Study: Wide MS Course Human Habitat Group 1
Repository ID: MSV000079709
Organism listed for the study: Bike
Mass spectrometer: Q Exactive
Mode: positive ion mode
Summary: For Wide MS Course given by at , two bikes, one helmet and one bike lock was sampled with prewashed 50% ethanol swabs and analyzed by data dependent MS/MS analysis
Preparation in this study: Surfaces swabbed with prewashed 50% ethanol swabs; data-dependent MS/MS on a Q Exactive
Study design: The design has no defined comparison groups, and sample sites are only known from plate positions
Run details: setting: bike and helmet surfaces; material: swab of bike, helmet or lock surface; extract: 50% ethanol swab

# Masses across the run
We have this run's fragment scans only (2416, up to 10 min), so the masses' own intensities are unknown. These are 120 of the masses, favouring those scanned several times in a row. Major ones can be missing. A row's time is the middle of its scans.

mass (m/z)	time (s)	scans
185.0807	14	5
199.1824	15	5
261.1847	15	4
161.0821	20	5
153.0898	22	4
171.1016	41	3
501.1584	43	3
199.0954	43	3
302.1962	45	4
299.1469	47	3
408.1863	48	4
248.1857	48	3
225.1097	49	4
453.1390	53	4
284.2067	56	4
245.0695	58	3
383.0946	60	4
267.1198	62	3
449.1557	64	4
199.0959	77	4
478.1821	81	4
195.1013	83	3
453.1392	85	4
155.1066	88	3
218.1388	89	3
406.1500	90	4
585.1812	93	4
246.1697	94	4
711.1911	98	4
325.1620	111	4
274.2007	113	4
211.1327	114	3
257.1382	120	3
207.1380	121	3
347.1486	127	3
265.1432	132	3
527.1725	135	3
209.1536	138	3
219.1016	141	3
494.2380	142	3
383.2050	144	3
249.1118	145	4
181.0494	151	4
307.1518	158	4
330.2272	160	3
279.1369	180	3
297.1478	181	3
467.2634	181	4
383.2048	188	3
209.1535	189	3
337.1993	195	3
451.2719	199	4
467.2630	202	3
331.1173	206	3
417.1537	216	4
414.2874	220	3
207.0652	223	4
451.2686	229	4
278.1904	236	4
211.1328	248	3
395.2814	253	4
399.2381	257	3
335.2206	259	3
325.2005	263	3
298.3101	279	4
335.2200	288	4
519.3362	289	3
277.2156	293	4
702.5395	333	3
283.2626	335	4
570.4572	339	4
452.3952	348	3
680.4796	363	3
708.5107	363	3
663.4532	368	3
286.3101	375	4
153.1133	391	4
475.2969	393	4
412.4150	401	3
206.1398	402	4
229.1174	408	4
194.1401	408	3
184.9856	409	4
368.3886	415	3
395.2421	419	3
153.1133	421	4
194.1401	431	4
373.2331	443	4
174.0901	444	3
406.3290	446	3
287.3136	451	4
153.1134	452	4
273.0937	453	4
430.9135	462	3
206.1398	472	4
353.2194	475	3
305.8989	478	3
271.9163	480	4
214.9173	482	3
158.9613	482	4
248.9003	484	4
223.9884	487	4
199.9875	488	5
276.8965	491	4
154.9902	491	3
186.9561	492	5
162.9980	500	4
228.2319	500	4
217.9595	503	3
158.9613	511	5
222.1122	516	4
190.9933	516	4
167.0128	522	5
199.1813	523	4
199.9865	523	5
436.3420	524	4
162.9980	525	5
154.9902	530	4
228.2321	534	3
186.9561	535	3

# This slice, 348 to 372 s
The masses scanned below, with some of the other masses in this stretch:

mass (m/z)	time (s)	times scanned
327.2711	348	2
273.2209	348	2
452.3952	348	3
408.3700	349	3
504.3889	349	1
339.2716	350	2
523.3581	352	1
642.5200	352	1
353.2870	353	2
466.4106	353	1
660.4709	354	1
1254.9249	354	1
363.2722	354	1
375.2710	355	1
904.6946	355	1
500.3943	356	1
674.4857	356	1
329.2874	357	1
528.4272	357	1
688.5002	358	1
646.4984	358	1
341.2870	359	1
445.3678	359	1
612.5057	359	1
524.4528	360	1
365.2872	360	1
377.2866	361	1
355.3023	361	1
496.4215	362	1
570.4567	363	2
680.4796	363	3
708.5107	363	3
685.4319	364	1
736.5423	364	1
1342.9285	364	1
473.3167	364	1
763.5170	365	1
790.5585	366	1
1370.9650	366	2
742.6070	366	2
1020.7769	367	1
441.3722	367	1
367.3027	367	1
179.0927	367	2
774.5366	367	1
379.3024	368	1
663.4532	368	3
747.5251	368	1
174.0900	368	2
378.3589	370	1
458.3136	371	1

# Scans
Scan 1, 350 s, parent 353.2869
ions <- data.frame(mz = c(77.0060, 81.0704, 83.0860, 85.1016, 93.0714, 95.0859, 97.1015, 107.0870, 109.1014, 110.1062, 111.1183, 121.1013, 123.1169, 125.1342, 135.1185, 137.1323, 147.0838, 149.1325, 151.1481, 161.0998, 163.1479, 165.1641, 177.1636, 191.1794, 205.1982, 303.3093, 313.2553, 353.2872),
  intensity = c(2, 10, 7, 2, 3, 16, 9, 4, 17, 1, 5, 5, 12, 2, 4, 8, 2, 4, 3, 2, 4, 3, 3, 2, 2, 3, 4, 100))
Low-mass fragments fit 165.1641 C12H21+, 163.1479 C12H19+, 151.1481 C11H19+, 149.1325 C11H17+, 137.1323 C10H17+, 123.1169 C9H15+, 109.1014 C8H13+, 97.1015 C7H13+, 95.0859 C7H11+, 85.1016 C6H13+, 83.0860 C6H11+, 81.0704 C6H9+. No confident formula. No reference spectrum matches.

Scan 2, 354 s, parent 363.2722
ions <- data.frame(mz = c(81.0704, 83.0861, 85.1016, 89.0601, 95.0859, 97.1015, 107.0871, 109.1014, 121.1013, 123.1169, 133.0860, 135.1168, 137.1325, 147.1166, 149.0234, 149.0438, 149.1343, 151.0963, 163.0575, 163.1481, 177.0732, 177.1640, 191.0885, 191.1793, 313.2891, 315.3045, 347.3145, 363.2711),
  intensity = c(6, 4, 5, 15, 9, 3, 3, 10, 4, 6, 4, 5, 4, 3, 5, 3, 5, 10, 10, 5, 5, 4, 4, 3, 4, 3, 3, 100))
Low-mass fragments fit 163.1481 C12H19+, 147.1166 C11H15+, 137.1325 C10H17+, 135.1168 C10H15+, 123.1169 C9H15+, 109.1014 C8H13+, 97.1015 C7H13+, 95.0859 C7H11+, 89.0601 C4H9O2+, 85.1016 C6H13+, 83.0861 C6H11+, 81.0704 C6H9+. Commonly read as 89.0601 (polyethylene glycol unit), though other structures fit. No confident formula. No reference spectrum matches.

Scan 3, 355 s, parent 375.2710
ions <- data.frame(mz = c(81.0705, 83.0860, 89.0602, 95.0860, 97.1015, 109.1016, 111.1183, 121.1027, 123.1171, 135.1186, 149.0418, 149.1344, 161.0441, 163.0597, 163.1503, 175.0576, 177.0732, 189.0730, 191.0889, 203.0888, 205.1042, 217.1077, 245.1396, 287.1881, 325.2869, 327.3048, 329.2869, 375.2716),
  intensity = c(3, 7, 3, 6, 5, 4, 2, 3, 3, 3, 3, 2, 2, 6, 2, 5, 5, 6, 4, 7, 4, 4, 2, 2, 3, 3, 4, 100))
Low-mass fragments fit 123.1171 C9H15+, 109.1016 C8H13+, 97.1015 C7H13+, 95.0860 C7H11+, 89.0602 C4H9O2+, 83.0860 C6H11+, 81.0705 C6H9+. Commonly read as 89.0602 (polyethylene glycol unit), though other structures fit. No confident formula. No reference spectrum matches.

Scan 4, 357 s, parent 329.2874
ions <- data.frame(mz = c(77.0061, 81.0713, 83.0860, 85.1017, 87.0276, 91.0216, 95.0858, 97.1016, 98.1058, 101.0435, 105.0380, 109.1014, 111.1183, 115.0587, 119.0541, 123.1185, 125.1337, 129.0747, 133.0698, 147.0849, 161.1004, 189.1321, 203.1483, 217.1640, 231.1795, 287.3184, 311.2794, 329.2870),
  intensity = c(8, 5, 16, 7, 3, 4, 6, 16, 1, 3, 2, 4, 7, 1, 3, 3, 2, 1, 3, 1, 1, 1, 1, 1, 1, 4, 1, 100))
Ion C20H41OS+, likely [M+H]+ of C20H40OS; structure open. Confidence 0.75.
Annotated peaks:
- m/z 77.0061 C2H5OS+
- m/z 83.0860 C6H11+
- m/z 85.1017 C6H13+
- m/z 91.0216 C3H7OS+
- m/z 95.0858 C7H11+
- m/z 97.1016 C7H13+
- m/z 109.1014 C8H13+
- m/z 161.1004 C8H17OS+
- m/z 329.2870 precursor

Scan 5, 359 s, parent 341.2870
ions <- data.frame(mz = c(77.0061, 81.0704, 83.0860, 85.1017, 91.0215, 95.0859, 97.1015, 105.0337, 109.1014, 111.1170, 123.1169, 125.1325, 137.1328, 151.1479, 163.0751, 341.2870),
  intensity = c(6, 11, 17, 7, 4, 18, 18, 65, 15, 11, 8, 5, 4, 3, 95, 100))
Low-mass fragments fit 123.1169 C9H15+, 111.1170 C8H15+, 109.1014 C8H13+, 97.1015 C7H13+, 95.0859 C7H11+, 85.1017 C6H13+, 83.0860 C6H11+, 81.0704 C6H9+. No confident formula. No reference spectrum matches.

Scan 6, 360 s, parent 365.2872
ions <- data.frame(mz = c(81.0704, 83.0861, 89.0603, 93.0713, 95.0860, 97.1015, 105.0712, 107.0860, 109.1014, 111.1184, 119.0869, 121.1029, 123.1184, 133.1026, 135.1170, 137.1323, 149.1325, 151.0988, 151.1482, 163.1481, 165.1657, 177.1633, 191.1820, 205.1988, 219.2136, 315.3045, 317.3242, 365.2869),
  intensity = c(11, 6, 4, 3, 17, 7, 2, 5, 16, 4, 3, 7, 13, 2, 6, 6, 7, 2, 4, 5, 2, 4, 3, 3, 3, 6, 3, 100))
Low-mass fragments fit 163.1481 C12H19+, 151.1482 C11H19+, 149.1325 C11H17+, 137.1323 C10H17+, 135.1170 C10H15+, 109.1014 C8H13+, 107.0860 C8H11+, 97.1015 C7H13+, 95.0860 C7H11+, 89.0603 C4H9O2+, 83.0861 C6H11+, 81.0704 C6H9+. Commonly read as 89.0603 (polyethylene glycol unit), though other structures fit. No confident formula. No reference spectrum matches.

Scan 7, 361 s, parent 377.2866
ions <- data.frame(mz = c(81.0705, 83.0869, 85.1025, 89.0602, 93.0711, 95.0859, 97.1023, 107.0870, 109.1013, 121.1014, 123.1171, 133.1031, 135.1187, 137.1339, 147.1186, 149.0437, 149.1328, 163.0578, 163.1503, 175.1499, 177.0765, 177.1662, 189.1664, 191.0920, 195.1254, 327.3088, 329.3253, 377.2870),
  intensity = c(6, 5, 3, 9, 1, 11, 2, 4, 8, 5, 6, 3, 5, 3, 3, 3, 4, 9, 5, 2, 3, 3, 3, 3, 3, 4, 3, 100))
Low-mass fragments fit 149.1328 C11H17+, 123.1171 C9H15+, 109.1013 C8H13+, 95.0859 C7H11+, 89.0602 C4H9O2+, 81.0705 C6H9+. Commonly read as 89.0602 (polyethylene glycol unit), though other structures fit. No confident formula. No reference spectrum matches.

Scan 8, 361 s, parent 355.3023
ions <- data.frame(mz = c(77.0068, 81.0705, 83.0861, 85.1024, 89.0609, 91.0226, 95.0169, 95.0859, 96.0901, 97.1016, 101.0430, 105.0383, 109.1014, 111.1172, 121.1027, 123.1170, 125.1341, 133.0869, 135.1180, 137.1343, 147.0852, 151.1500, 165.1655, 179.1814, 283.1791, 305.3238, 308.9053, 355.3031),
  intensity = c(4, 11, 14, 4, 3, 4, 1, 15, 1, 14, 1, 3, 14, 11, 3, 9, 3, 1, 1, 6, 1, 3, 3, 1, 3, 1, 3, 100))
Low-mass fragments fit 123.1170 C9H15+, 111.1172 C8H15+, 109.1014 C8H13+, 97.1016 C7H13+, 95.0859 C7H11+, 83.0861 C6H11+, 81.0705 C6H9+. Formula candidates: C22H43OS+, score 0.10. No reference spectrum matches.

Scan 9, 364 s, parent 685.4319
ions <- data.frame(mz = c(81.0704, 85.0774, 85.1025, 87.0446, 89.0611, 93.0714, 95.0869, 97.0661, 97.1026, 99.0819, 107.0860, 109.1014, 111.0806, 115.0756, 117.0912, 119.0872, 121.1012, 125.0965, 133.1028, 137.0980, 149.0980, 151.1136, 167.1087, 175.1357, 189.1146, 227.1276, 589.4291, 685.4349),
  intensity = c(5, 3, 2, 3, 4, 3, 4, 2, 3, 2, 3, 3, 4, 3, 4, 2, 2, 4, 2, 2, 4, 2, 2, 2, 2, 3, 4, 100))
Tentative composition C42H63NaO4P+. This ion alone may not settle the call.

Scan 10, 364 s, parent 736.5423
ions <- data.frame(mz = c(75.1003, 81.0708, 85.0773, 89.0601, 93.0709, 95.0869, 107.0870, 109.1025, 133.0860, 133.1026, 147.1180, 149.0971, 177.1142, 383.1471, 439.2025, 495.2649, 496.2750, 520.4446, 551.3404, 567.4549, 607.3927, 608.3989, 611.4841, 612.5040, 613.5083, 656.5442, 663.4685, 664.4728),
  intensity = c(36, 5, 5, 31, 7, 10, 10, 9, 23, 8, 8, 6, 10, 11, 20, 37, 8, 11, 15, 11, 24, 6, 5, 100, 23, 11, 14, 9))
Low-mass fragments fit 89.0601 C4H9O2+. Commonly read as 89.0601 (polyethylene glycol unit), though other structures fit. No confident formula. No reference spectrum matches.

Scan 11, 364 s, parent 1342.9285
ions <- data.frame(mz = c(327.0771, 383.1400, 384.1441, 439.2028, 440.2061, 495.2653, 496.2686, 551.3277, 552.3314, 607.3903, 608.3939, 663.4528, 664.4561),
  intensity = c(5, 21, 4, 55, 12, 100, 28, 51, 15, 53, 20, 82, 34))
Tentative composition C84H130NO8P2+. This ion alone may not settle the call. Much of the strong signal is not assigned to this ion.

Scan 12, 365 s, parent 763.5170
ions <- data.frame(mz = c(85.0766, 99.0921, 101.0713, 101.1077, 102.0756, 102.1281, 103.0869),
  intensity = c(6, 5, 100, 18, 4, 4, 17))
Low-mass fragments fit 103.0869 C4H11N2O+, 101.1077 C5H13N2+, 101.0713 C4H9N2O+, 99.0921 C5H11N2+, 85.0766 C4H9N2+. No confident formula. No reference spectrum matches.

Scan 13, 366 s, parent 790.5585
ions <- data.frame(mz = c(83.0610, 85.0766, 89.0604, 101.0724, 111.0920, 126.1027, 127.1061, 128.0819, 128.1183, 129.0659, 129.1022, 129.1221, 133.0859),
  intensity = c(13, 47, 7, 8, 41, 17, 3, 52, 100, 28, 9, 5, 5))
Low-mass fragments fit 129.0659 C5H9N2O2+, 128.1183 C6H14N3+, 128.0819 C5H10N3O+, 126.1027 C6H12N3+, 111.0920 C6H11N2+, 89.0604 C4H9O2+, 85.0766 C4H9N2+, 83.0610 C4H7N2+. No confident formula. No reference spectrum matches.

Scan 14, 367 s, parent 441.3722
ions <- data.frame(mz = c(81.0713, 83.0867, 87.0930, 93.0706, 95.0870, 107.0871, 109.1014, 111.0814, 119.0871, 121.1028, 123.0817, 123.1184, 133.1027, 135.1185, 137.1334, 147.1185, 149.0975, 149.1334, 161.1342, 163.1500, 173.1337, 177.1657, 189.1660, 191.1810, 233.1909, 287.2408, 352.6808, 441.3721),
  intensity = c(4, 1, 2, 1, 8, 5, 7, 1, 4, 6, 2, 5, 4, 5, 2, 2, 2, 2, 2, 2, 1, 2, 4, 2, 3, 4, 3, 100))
Ion formula C30H49O2+; adduct and structure open. A better scan would help confirm this.

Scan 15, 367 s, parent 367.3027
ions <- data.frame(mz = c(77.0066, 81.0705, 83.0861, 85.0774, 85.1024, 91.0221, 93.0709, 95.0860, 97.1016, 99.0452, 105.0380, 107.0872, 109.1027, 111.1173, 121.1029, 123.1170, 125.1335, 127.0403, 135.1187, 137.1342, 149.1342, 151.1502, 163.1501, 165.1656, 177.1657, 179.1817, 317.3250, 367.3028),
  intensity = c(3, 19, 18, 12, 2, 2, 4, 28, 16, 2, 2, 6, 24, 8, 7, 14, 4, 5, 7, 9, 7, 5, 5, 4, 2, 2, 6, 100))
Low-mass fragments fit 123.1170 C9H15+, 111.1173 C8H15+, 97.1016 C7H13+, 95.0860 C7H11+, 83.0861 C6H11+, 81.0705 C6H9+. No confident formula. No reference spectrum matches.

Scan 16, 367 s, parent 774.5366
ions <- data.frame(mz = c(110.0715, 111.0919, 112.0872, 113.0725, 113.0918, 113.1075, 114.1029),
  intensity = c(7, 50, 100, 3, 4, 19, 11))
Low-mass fragments fit 113.1075 C6H13N2+, 111.0919 C6H11N2+. No confident formula. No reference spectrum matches.

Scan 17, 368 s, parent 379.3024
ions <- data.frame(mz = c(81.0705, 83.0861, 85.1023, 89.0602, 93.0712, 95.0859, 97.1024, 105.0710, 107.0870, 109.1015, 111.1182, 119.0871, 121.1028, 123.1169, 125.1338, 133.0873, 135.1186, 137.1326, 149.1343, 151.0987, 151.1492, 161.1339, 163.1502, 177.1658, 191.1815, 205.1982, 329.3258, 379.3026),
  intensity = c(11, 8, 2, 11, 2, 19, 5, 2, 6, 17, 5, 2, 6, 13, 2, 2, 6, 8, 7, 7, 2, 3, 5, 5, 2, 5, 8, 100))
Low-mass fragments fit 137.1326 C10H17+, 123.1169 C9H15+, 109.1015 C8H13+, 95.0859 C7H11+, 89.0602 C4H9O2+, 83.0861 C6H11+, 81.0705 C6H9+. Commonly read as 89.0602 (polyethylene glycol unit), though other structures fit. No confident formula. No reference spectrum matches.

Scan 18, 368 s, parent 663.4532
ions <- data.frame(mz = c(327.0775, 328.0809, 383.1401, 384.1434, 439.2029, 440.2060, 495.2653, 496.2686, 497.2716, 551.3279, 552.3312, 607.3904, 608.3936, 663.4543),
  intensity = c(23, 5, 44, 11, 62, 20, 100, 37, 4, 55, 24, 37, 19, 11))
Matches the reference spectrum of Tris(2,4-di-tert-butylphenyl)phosphate. Formula C42H63O4P, ion [M+H]+, structure CC(C)(C)c1ccc(OP(=O)(Oc2ccc(C(C)(C)C)cc2C(C)(C)C)Oc2ccc(C(C)(C)C)cc2C(C)(C)C)c(C(C)(C)C)c1.
Annotated peaks:
- m/z 327.0775 C18H16O4P+
- m/z 383.1401 C22H24O4P+
- m/z 439.2029 C26H32O4P+
- m/z 495.2653 C30H40O4P+
- m/z 551.3279 C34H48O4P+
- m/z 607.3904 C38H56O4P+ (loss of C4H8)
- m/z 663.4543 precursor

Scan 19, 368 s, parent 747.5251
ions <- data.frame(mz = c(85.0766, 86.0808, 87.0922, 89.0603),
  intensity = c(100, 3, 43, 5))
Low-mass fragments fit 87.0922 C4H11N2+, 85.0766 C4H9N2+. No confident formula. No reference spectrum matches.

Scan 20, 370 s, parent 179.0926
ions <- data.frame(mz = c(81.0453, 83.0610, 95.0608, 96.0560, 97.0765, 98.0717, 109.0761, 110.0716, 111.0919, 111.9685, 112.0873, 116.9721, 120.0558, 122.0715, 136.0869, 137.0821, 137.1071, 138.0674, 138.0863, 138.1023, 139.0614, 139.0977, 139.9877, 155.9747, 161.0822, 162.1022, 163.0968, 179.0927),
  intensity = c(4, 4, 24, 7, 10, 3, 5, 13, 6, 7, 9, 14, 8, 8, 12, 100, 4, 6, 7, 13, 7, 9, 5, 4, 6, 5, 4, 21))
Ion C8H11N4O+, likely [M+H]+ of C8H10N4O; structure open. Confidence 0.84.
Annotated peaks:
- m/z 95.0608 C5H7N2+ (loss of C3H4N2O)
- m/z 96.0560 C4H6N3+ (loss of C4H5NO)
- m/z 97.0765 C5H9N2+ (loss of C3H2N2O)
- m/z 109.0761 C6H9N2+ (loss of C2H2N2O)
- m/z 110.0716 C5H8N3+ (loss of C3H3NO)
- m/z 111.0919 C6H11N2+ (loss of C2N2O)
- m/z 112.0873 C5H10N3+ (loss of C3HNO)
- m/z 120.0558 C6H6N3+ (loss of C2H5NO)
- m/z 122.0715 C6H8N3+ (loss of C2H3NO)
- m/z 136.0869 C7H10N3+ (loss of HNCO)
- m/z 137.0821 C6H9N4+ (loss of C2H2O)
- m/z 139.0614 C5H7N4O+ (loss of C3H4)
- m/z 161.0822 C8H9N4+ (loss of H2O)
- m/z 179.0927 precursor

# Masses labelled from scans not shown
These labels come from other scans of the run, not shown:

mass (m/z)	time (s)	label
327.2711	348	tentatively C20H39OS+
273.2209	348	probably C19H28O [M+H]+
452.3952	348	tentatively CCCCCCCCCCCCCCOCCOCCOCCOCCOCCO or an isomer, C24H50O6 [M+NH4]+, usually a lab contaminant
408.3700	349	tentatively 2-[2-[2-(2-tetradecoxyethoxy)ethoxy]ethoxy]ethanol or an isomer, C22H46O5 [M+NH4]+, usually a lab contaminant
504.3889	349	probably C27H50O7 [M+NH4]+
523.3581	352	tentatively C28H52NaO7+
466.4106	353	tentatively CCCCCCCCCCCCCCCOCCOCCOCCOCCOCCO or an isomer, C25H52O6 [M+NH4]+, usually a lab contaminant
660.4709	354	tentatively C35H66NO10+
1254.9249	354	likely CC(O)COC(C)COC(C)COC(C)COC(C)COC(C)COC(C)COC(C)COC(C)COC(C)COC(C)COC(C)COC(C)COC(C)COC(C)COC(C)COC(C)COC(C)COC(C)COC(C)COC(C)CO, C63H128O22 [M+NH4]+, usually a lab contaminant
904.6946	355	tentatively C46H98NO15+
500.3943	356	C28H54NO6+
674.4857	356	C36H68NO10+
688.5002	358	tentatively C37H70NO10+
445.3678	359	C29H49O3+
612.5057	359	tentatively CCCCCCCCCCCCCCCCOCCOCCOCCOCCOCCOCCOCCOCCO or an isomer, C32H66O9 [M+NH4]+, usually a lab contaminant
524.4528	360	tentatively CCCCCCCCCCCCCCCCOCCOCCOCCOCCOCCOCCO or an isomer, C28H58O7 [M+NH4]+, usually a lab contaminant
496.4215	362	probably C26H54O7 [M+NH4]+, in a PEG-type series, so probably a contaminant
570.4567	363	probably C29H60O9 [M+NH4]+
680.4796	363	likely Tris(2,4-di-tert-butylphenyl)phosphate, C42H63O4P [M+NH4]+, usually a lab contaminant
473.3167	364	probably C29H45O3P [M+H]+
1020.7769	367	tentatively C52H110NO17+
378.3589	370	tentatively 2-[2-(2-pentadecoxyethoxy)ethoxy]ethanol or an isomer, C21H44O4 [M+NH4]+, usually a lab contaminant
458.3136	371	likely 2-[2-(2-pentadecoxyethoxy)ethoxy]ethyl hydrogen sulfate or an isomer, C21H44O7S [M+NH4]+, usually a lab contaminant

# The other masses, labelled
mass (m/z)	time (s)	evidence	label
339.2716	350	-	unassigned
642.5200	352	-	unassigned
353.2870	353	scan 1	unassigned
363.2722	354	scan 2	unassigned
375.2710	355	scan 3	unassigned
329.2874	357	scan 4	probably C20H40OS [M+H]+
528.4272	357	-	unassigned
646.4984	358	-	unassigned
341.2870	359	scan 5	unassigned
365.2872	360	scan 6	unassigned
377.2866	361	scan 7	unassigned
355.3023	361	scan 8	unassigned
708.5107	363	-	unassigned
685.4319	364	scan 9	tentatively C42H63NaO4P+
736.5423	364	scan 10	unassigned
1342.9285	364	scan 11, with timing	probably [2M+NH4]+ of the molecule that gives 663.4532 (putatively Tris(2,4-di-tert-butylphenyl)phosphate), usually a lab contaminant
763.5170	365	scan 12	unassigned
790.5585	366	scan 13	unassigned
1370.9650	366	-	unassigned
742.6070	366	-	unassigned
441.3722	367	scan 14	probably C30H49O2+
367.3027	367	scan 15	unassigned
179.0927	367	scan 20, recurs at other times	probably C8H10N4O [M+H]+ (perhaps background, or a peak's tail)
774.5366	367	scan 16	unassigned
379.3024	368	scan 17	unassigned
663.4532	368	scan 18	putatively Tris(2,4-di-tert-butylphenyl)phosphate, C42H63O4P [M+H]+, usually a lab contaminant
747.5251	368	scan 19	unassigned
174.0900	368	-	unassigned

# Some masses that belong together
- At 368 s, 2 masses probably come from one molecule, putatively Tris(2,4-di-tert-butylphenyl)phosphate (C42H63O4P), usually a lab contaminant: 663.4532 [M+H]+ and 1342.9285 [2M+NH4]+.